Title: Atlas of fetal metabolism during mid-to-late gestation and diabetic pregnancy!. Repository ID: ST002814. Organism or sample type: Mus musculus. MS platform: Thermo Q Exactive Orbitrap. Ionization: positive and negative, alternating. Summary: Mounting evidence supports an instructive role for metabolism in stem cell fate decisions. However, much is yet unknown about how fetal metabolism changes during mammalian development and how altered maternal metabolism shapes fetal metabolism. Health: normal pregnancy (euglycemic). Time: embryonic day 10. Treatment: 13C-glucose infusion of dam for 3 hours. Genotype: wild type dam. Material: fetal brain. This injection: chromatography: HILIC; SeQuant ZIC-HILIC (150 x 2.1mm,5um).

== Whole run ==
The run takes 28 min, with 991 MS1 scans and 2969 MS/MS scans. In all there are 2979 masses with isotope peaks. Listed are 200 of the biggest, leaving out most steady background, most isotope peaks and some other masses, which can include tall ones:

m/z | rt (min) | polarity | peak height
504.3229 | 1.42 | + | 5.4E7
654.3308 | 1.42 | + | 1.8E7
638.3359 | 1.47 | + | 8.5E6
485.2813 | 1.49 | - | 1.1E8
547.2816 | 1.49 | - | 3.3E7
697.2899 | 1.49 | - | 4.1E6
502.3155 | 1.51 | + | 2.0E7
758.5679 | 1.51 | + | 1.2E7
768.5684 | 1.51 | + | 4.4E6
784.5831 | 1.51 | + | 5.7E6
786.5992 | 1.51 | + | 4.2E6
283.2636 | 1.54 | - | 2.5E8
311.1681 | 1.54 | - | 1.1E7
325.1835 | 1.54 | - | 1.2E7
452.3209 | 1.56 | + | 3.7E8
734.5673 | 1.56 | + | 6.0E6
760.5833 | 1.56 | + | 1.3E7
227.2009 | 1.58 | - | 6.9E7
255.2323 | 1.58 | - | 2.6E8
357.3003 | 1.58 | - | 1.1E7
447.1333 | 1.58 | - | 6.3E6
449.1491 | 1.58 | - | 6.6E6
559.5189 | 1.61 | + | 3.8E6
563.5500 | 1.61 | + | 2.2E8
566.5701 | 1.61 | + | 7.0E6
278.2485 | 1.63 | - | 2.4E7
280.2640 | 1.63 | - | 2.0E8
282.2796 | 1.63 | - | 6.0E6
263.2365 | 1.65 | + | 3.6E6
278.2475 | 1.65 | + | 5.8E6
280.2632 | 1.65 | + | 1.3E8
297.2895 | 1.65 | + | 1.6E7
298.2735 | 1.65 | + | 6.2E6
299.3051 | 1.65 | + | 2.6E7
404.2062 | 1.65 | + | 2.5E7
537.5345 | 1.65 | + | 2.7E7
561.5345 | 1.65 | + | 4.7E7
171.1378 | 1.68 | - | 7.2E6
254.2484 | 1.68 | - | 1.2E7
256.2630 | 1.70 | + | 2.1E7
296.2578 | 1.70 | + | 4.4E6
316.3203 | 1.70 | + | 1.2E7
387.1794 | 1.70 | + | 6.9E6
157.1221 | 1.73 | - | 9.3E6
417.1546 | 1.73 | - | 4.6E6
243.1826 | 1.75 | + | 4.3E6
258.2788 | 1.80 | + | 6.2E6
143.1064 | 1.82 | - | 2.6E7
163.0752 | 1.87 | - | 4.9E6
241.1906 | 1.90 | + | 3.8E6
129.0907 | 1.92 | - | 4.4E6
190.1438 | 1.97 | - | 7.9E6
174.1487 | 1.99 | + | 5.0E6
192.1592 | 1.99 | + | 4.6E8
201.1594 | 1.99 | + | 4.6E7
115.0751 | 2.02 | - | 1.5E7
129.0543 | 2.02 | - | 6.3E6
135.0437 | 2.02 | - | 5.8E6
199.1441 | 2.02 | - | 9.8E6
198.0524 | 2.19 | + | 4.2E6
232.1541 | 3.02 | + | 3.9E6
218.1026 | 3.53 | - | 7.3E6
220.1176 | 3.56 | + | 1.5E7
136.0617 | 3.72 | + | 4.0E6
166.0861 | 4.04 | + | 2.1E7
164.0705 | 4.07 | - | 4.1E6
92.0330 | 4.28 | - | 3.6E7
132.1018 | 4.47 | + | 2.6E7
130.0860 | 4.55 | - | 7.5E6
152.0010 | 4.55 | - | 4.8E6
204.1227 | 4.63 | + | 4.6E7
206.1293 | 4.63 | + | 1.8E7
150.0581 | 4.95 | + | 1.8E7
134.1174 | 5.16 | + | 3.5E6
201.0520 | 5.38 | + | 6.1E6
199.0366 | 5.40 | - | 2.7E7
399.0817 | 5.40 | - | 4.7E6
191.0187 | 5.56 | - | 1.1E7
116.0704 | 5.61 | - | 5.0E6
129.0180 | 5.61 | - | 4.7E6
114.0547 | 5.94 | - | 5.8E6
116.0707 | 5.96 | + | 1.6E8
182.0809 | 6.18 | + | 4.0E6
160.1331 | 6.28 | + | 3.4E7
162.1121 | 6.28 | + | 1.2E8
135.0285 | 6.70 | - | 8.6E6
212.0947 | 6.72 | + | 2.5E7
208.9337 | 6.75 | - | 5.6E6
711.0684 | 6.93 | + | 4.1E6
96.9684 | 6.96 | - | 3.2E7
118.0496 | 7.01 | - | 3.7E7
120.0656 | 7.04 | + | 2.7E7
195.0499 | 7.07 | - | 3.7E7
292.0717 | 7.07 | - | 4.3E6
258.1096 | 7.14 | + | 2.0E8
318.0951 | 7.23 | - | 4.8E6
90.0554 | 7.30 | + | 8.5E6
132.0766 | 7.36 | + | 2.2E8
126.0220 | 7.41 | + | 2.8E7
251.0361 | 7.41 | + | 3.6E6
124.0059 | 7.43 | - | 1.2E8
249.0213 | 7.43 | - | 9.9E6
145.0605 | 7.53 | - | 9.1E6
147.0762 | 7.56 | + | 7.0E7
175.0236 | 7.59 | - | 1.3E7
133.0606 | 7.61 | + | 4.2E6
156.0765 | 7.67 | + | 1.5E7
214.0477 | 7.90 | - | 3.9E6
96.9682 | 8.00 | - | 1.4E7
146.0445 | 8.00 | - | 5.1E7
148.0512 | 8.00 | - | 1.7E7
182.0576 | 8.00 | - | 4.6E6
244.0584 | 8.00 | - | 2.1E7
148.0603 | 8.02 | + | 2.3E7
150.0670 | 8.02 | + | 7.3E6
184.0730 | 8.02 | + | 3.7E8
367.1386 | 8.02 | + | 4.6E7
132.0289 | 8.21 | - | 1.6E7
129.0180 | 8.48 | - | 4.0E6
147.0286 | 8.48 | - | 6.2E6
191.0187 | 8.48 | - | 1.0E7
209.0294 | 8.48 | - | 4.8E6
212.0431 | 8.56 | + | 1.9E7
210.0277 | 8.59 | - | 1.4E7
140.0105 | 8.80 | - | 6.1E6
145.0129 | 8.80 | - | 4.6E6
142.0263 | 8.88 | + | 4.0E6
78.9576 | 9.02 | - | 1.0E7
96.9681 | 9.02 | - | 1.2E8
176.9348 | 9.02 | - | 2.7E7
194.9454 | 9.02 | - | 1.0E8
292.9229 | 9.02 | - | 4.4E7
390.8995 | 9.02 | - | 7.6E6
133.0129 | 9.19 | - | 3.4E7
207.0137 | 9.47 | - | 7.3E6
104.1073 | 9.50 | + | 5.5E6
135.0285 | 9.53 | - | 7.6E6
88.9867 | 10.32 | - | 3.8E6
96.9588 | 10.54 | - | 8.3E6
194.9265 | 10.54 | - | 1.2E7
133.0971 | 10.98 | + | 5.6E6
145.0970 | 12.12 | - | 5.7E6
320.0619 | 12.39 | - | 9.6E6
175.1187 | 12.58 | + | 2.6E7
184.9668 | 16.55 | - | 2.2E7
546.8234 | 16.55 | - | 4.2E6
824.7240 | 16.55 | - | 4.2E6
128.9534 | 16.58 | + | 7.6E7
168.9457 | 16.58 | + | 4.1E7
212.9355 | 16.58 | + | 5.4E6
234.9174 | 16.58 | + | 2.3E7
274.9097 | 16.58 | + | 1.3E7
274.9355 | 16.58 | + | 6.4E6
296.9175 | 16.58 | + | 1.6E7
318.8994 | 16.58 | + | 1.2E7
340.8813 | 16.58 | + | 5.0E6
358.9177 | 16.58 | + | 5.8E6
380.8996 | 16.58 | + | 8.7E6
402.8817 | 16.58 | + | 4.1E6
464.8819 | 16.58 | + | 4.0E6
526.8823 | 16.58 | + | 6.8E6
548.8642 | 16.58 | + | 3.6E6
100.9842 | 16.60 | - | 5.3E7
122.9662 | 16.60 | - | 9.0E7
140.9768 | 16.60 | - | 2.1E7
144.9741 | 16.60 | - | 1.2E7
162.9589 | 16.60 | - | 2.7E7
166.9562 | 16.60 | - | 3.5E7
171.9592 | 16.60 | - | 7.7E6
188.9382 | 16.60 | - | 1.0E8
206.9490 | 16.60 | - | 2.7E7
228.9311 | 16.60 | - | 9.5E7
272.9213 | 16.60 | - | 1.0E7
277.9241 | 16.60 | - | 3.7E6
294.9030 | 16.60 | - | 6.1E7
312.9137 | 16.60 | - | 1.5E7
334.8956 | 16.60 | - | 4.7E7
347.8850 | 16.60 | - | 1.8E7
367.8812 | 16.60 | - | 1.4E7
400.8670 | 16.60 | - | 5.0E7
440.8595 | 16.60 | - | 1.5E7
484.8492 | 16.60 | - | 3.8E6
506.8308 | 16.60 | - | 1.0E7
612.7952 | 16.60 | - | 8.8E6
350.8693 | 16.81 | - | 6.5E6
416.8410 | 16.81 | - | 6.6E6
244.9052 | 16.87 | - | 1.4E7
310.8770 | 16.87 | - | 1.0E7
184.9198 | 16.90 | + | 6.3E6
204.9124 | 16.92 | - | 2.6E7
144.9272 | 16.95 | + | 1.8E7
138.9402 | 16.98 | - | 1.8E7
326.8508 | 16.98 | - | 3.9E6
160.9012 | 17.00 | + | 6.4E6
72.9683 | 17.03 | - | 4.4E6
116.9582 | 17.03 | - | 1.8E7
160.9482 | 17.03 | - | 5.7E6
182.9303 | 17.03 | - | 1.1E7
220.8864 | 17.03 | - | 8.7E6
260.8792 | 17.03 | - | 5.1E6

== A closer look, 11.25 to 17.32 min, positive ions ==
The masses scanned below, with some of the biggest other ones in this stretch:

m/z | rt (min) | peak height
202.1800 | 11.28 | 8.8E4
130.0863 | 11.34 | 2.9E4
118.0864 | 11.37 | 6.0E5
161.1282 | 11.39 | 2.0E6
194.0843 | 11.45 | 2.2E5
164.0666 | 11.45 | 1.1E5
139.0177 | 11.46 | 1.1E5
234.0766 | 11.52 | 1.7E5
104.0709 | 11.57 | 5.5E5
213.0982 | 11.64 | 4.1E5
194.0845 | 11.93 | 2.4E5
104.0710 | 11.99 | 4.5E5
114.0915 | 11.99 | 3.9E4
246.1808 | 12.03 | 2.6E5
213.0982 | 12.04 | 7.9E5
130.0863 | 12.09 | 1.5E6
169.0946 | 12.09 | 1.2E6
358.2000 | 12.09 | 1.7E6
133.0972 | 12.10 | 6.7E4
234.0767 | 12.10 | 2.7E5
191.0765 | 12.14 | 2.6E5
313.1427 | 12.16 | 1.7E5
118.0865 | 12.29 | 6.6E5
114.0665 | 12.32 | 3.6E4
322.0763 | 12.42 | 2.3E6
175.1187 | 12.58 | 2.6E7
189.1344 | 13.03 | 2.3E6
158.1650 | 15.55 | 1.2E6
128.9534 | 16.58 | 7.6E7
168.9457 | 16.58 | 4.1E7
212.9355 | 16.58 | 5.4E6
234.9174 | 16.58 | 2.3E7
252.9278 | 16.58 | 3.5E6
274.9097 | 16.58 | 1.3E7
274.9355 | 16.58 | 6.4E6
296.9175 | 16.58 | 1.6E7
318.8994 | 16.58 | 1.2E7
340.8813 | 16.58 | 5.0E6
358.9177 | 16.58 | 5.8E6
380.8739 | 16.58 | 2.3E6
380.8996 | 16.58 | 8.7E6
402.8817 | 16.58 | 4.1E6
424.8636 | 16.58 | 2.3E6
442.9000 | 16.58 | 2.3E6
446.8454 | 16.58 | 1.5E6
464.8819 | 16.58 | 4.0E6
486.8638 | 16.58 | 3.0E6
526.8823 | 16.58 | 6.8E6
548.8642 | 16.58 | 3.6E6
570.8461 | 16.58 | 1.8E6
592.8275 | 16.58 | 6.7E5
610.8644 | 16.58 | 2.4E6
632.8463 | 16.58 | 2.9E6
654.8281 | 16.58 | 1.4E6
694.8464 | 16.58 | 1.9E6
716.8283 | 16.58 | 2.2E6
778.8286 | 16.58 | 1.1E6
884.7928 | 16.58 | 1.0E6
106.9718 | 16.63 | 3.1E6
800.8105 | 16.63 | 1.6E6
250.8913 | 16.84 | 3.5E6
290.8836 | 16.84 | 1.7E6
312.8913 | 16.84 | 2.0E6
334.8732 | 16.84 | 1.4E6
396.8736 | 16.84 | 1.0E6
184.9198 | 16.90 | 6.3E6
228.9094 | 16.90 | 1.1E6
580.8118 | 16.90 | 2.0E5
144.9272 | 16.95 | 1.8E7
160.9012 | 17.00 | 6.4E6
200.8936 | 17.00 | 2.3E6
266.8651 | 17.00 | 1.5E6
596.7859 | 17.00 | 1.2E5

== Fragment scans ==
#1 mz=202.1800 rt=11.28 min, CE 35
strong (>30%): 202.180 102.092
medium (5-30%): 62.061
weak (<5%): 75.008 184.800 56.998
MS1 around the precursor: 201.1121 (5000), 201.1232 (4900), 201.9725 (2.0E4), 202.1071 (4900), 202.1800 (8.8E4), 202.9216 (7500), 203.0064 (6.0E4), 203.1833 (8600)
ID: [M+H]+ of C11H23NO2, probably 4-Hydroxy-1-(2-hydroxyethyl)-2,2,6,6-tetramethylpiperidine, CC1(C)CC(O)CC(C)(C)N1CCO.
Chance of each structure for C11H23NO2 [M+H]+:
0.77 4-Hydroxy-1-(2-hydroxyethyl)-2,2,6,6-tetramethylpiperidine, CC1(C)CC(O)CC(C)(C)N1CCO
0.03 1-(methoxymethyl)-2,2,6,6-tetramethylpiperidin-4-ol, COCN1C(C)(C)CC(O)CC1(C)C
0.20 other
Fragment ions:
62.061: C2H8NO+ (C9H16O lost)
102.092: C5H12NO+ (C6H12O lost)
202.180: C11H24NO2+ precursor

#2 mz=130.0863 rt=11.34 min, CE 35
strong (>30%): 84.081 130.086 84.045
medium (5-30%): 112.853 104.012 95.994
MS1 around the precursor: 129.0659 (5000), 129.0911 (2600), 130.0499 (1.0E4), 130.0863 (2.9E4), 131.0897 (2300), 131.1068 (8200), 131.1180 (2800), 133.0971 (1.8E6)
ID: C6H12NO2+; most likely C6H11NO2 as [M+H]+. No structure assigned. Class: Carboxylic acids and derivatives.
Chance of each structure for C6H11NO2 [M+H]+:
0.38 cycloleucine, NC1(C(=O)O)CCCC1
0.03 Pipecolic acid, O=C(O)C1CCCCN1
0.59 other
Fragment ions:
84.045: C4H6NO+ (C2H6O lost)
84.081: C5H10N+ (CH2O2 lost)
130.086: C6H12NO2+ precursor

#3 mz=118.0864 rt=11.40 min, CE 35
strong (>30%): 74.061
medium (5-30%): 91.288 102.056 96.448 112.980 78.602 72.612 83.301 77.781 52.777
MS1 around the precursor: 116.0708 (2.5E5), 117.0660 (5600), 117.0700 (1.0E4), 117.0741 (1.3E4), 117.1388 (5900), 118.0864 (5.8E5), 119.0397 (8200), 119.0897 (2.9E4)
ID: Ion formula C5H12NO2+; adduct and structure open. Much of the strong signal is not assigned to this ion.

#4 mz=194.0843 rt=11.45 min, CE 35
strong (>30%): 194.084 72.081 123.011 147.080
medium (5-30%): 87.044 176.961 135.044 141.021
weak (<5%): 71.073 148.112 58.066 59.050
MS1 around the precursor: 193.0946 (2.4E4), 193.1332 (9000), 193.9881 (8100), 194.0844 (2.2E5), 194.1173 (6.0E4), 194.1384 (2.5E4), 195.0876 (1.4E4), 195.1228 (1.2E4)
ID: C7H16NO3S+; most likely C7H17NO4S as [M+H-H2O]+. No structure assigned. This scan alone may not settle the call.
Chance of each structure for C7H17NO4S [M+H-H2O]+:
0.32 3-[2-hydroxypropyl(methyl)amino]propane-1-sulfonic acid, CC(O)CN(C)CCCS(=O)(=O)O
0.68 other
Fragment ions:
58.066: C3H8N+ (C4H8O3S lost)
72.081: C4H10N+ (C3H6O3S lost)
87.044: C4H7O2+ (C3H9NOS lost)
123.011: C3H7O3S+ (C4H9N lost)
194.084: C7H16NO3S+ precursor

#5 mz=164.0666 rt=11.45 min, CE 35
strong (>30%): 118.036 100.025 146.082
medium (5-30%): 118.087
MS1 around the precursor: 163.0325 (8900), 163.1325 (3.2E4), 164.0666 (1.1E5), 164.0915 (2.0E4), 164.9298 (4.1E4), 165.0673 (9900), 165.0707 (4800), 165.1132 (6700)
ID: Likely magnesium adduct ion: MgC6H10N3O+.

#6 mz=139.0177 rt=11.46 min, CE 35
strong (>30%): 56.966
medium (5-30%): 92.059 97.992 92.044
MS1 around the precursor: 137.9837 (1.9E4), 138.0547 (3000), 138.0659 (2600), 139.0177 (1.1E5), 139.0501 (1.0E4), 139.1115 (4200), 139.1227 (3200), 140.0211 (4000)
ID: Likely calcium adduct ion: CaC4H7N2O+. This scan alone may not settle the call.

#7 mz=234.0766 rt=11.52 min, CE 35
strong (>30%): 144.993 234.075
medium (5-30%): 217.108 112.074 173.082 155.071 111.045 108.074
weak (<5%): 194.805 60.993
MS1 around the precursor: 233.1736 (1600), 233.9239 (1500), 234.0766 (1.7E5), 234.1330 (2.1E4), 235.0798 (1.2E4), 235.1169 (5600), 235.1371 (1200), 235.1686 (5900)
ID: [M+Na]+ of C7H17NO4S; best candidate, uncertain: C[N+](C)(CCO)CCCS(=O)(=O)[O-]. Class: Organic sulfonic acids and derivatives.
Chance of each structure for C7H17NO4S [M+Na]+:
0.59 C[N+](C)(CCO)CCCS(=O)(=O)[O-]
0.41 other
Fragment ions:
111.045: C6H7O2+
112.074: C4H11NNaO+ (C3H6O3S lost)
144.993: C3H6NaO3S+ (C4H11NO lost)
234.075: C7H17NNaO4S+ precursor

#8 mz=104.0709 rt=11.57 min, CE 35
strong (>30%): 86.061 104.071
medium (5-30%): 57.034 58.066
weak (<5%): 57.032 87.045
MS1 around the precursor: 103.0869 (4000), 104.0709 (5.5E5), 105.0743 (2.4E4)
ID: [M+H]+ of C4H9NO2; best candidate, uncertain: 3-aminoisobutanoic acid, CC(CN)C(=O)O.
Chance of each structure for C4H9NO2 [M+H]+:
0.62 3-aminoisobutanoic acid, CC(CN)C(=O)O
0.38 other
Fragment ions:
57.034: C3H5O+ (CH5NO lost)
58.066: C3H8N+ (CH2O2 lost)
86.061: C4H8NO+ (H2O lost)
87.045: C4H7O2+ (NH3 lost)
104.071: C4H10NO2+ precursor

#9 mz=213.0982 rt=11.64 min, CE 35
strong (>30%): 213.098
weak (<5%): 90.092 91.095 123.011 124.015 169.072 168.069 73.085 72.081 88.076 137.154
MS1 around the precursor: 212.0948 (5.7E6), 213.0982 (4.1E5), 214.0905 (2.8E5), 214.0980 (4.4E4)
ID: Ion formula C7H18NO4S+; adduct and structure open. Class: Organic sulfonic acids and derivatives. The selected precursor is its M+1 isotope peak.

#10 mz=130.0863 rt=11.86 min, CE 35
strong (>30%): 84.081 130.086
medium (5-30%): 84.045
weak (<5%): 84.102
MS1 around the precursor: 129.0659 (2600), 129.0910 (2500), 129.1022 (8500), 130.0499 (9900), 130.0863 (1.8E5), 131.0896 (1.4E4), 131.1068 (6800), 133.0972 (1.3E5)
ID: C6H12NO2+; most likely C6H11NO2 as [M+H]+. No structure assigned. Class: Carboxylic acids and derivatives.
Fragment ions:
84.045: C4H6NO+ (C2H6O lost)
84.081: C5H10N+ (CH2O2 lost)
130.086: C6H12NO2+ precursor

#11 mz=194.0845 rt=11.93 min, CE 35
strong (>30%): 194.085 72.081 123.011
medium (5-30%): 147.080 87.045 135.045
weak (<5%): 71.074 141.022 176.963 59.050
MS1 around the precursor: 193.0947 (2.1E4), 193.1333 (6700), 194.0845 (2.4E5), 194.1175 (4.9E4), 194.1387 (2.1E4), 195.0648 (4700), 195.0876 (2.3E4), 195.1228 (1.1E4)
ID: Ion formula probably C7H16NO3S+.
Fragment ions:
72.081: C4H10N+ (C3H6O3S lost)
87.045: C4H7O2+ (C3H9NOS lost)
123.011: C3H7O3S+ (C4H9N lost)
194.085: C7H16NO3S+ precursor

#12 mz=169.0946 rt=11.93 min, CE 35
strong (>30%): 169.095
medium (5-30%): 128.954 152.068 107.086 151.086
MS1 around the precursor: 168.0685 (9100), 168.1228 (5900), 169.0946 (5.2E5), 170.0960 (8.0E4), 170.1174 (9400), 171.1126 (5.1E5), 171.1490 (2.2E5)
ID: Ion formula C6H14N2NaO2+; adduct and structure open. This scan alone may not settle the call.

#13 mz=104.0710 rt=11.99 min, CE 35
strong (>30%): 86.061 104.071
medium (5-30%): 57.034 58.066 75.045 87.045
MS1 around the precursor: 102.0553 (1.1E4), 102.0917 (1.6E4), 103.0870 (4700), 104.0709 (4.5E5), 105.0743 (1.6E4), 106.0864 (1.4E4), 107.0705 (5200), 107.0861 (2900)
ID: [M+H]+ of C4H9NO2; best candidate, uncertain: 3-aminoisobutanoic acid, CC(CN)C(=O)O.
Chance of each structure for C4H9NO2 [M+H]+:
0.62 3-aminoisobutanoic acid, CC(CN)C(=O)O
0.38 other
Fragment ions:
57.034: C3H5O+ (CH5NO lost)
58.066: C3H8N+ (CH2O2 lost)
75.045: C3H7O2+ (CH3N lost)
86.061: C4H8NO+ (H2O lost)
87.045: C4H7O2+ (NH3 lost)
104.071: C4H10NO2+ precursor

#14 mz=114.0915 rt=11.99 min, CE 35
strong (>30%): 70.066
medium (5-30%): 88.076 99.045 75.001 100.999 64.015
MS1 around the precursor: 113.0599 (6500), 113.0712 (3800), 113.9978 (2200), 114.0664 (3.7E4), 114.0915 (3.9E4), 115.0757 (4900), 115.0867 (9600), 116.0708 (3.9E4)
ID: C6H12NO+; most likely C6H11NO as [M+H]+. No structure assigned. The spectrum may be mixed.
Chance of each structure for C6H13NO2 [M+H-H2O]+:
0.10 4-(2-Hydroxyethyl)morpholine, OCCN1CCOCC1
0.90 other
Fragment ions:
70.066: C4H8N+ (C2H4O lost)
88.076: C4H10NO+ (C2H2 lost)

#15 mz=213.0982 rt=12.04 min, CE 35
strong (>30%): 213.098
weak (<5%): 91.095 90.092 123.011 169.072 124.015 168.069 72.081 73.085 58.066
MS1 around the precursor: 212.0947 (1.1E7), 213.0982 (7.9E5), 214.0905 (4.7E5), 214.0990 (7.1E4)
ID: Ion formula C7H18NO4S+; adduct and structure open. The selected precursor is its M+1 isotope peak.

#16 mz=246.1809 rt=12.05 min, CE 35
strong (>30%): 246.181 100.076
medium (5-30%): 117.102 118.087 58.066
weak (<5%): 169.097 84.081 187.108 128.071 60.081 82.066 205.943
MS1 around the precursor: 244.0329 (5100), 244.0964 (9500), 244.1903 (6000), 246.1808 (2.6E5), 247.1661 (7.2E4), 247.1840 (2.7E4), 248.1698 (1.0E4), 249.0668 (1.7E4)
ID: C11H24N3O3+; most likely C11H24N3O3 as [M]+. No structure assigned. Class: Carboxylic acids and derivatives.
Chance of each structure for C11H24N3O3 [M]+:
0.22 C[N+](C)(C)CC(=O)NCCCCC(N)C(=O)O
0.12 C[N+](C)(C)CC(=O)NC(CCCCN)C(=O)O (in silico)
0.66 other
Fragment ions:
58.066: C3H8N+ (C8H16N2O3 lost)
100.076: C5H10NO+ (C6H14N2O2 lost)
117.102: C5H13N2O+ (C6H11NO2 lost)
118.087: C5H12NO2+ (C6H12N2O lost)
169.097: C8H13N2O2+
246.181: C11H24N3O3+ precursor

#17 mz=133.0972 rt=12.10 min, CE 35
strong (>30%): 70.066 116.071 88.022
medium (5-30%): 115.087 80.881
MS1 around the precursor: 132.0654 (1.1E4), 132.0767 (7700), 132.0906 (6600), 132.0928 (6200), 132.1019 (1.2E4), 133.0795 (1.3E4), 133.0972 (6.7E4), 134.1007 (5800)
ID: [M+H]+ of C5H12N2O2, probably Ornithine, NCCCC(N)C(=O)O. Class: Carboxylic acids and derivatives.
Chance of each structure for C5H12N2O2 [M+H]+:
0.81 Ornithine, NCCCC(N)C(=O)O
0.19 other
Fragment ions:
70.066: C4H8N+ (CH5NO2 lost)
115.087: C5H11N2O+ (H2O lost)
116.071: C5H10NO2+ (NH3 lost)

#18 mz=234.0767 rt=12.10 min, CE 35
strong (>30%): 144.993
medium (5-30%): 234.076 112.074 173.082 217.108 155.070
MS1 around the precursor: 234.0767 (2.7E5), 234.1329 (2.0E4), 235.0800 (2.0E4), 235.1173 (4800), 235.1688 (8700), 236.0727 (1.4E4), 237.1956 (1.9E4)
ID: [M+Na]+ of C7H17NO4S; best candidate, uncertain: C[N+](C)(CCO)CCCS(=O)(=O)[O-]. Class: Organic sulfonic acids and derivatives.
Chance of each structure for C7H17NO4S [M+Na]+:
0.59 C[N+](C)(CCO)CCCS(=O)(=O)[O-]
0.41 other
Fragment ions:
112.074: C4H11NNaO+ (C3H6O3S lost)
144.993: C3H6NaO3S+ (C4H11NO lost)
234.076: C7H17NNaO4S+ precursor

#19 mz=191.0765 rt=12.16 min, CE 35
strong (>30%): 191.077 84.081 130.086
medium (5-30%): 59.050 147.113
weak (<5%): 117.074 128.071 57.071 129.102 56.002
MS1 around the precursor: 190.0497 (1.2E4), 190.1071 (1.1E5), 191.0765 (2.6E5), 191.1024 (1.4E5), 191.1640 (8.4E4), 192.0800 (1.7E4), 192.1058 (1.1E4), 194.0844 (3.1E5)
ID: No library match. Formula: undetermined.

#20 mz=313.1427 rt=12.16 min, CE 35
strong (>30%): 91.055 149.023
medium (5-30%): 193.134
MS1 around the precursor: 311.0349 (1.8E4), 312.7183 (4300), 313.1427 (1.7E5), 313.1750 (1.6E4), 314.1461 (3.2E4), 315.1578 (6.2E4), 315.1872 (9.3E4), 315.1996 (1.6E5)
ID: [M+H]+ of C19H20O4; probably Benzyl butyl phthalate, CCCCOC(=O)c1ccccc1C(=O)OCc1ccccc1 or a near isomer. Class: Benzene and substituted derivatives.
Fragment ions:
91.055: C7H7+
149.023: C8H5O3+ (C11H16O lost)

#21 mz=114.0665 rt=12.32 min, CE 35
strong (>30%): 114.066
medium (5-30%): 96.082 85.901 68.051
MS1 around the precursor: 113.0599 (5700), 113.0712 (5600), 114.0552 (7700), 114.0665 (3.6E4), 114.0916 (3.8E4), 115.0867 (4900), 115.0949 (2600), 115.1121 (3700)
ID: Ion formula probably C4H8N3O+. This scan alone may not settle the call. The spectrum may be mixed.

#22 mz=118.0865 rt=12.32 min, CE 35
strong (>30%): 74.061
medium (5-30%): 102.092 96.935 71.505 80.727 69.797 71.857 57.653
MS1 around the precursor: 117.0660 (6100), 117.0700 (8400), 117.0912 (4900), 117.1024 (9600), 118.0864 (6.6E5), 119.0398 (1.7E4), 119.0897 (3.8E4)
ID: Ion formula probably C5H12NO2+.

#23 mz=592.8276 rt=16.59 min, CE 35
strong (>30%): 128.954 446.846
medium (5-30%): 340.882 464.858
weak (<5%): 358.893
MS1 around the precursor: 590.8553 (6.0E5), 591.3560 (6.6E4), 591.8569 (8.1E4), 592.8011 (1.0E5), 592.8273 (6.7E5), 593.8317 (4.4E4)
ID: Reads as inorganic or metal-containing ion.

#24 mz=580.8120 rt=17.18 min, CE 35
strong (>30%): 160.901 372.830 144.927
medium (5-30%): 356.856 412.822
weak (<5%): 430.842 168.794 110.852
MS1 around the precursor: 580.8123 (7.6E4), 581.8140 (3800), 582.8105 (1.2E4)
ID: Reads as inorganic or metal-containing ion.

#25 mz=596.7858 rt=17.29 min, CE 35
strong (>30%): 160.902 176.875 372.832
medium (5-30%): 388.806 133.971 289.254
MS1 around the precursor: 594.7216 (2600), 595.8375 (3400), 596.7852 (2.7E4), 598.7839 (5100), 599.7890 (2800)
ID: Reads as inorganic or metal-containing ion.

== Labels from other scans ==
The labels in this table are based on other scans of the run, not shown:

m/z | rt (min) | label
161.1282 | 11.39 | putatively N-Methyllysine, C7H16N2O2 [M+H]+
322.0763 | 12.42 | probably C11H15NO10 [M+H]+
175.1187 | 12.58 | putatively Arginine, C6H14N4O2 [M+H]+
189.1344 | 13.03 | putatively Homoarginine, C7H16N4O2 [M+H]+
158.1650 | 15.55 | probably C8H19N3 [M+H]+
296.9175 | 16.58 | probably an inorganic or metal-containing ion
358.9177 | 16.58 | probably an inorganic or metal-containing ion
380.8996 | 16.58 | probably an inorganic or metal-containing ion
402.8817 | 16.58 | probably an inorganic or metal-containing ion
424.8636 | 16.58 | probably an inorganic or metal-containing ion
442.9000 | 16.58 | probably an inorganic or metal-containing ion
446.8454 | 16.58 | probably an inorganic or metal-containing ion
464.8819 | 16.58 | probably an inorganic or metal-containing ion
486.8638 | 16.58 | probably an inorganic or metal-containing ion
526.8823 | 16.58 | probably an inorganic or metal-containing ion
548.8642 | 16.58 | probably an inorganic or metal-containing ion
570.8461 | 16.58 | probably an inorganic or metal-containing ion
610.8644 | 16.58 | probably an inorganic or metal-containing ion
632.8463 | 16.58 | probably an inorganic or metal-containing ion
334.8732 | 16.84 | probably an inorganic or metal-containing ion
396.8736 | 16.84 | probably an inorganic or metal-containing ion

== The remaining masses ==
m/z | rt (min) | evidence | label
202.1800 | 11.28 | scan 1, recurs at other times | likely 4-Hydroxy-1-(2-hydroxyethyl)-2,2,6,6-tetramethylpiperidine, C11H23NO2 [M+H]+, usually a lab contaminant (perhaps background, or a peak's tail)
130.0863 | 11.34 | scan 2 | probably C6H11NO2 [M+H]+
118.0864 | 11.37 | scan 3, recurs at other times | probably C5H12NO2+ (the spectrum may be mixed) (perhaps background, or a peak's tail)
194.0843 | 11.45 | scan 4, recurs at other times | probably C7H17NO4S [M+H-H2O]+ (perhaps background, or a peak's tail)
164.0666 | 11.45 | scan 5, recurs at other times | probably a magnesium adduct ion (perhaps background, or a peak's tail)
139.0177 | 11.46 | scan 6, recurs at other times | probably a calcium adduct ion (perhaps background, or a peak's tail)
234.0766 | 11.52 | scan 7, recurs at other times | tentatively C[N+](C)(CCO)CCCS(=O)(=O)[O-], C7H17NO4S [M+Na]+, usually a lab contaminant (perhaps background, or a peak's tail)
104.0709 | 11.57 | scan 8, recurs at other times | tentatively 3-aminoisobutanoic acid, C4H9NO2 [M+H]+ (perhaps background, or a peak's tail)
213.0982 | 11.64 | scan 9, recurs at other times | perhaps an isotope peak of C7H18NO4S+ (perhaps background, or a peak's tail)
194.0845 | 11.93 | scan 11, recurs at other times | tentatively C7H16NO3S+ (perhaps background, or a peak's tail)
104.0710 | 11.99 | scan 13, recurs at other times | tentatively 3-aminoisobutanoic acid, C4H9NO2 [M+H]+ (perhaps background, or a peak's tail)
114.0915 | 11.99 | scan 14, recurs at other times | probably C6H11NO [M+H]+ (the spectrum may be mixed) (perhaps background, or a peak's tail)
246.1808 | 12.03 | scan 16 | probably C11H24N3O3 [M]+
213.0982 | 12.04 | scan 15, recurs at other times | perhaps an isotope peak of C7H18NO4S+ (perhaps background, or a peak's tail)
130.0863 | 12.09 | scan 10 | probably C6H11NO2 [M+H]+
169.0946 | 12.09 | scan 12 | probably C6H14N2NaO2+
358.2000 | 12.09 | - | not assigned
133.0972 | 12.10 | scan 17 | likely Ornithine, C5H12N2O2 [M+H]+
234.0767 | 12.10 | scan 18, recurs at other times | tentatively C[N+](C)(CCO)CCCS(=O)(=O)[O-], C7H17NO4S [M+Na]+, usually a lab contaminant (perhaps background, or a peak's tail)
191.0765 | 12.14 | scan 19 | not assigned
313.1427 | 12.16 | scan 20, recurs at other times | likely Benzyl butyl phthalate or an isomer, C19H20O4 [M+H]+, usually a lab contaminant (perhaps background, or a peak's tail)
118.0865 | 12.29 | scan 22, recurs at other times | tentatively C5H12NO2+ (perhaps background, or a peak's tail)
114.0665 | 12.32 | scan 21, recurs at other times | tentatively C4H8N3O+ (the spectrum may be mixed) (perhaps background, or a peak's tail)
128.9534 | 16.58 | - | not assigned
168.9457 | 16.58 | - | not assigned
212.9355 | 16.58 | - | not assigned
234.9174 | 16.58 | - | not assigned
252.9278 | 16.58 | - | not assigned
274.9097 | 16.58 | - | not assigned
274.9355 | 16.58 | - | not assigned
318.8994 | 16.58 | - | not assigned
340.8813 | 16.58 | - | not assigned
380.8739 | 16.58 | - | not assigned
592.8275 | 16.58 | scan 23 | probably an inorganic or metal-containing ion
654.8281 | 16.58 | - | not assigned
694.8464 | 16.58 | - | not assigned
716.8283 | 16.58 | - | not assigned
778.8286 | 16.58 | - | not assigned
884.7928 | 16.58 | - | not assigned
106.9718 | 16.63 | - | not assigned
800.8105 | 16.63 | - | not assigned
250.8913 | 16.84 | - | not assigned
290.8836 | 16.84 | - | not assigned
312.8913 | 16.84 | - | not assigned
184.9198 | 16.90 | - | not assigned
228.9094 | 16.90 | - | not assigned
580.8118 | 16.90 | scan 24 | probably an inorganic or metal-containing ion
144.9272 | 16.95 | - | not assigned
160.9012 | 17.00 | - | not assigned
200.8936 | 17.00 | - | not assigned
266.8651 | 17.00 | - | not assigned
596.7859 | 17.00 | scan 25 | probably an inorganic or metal-containing ion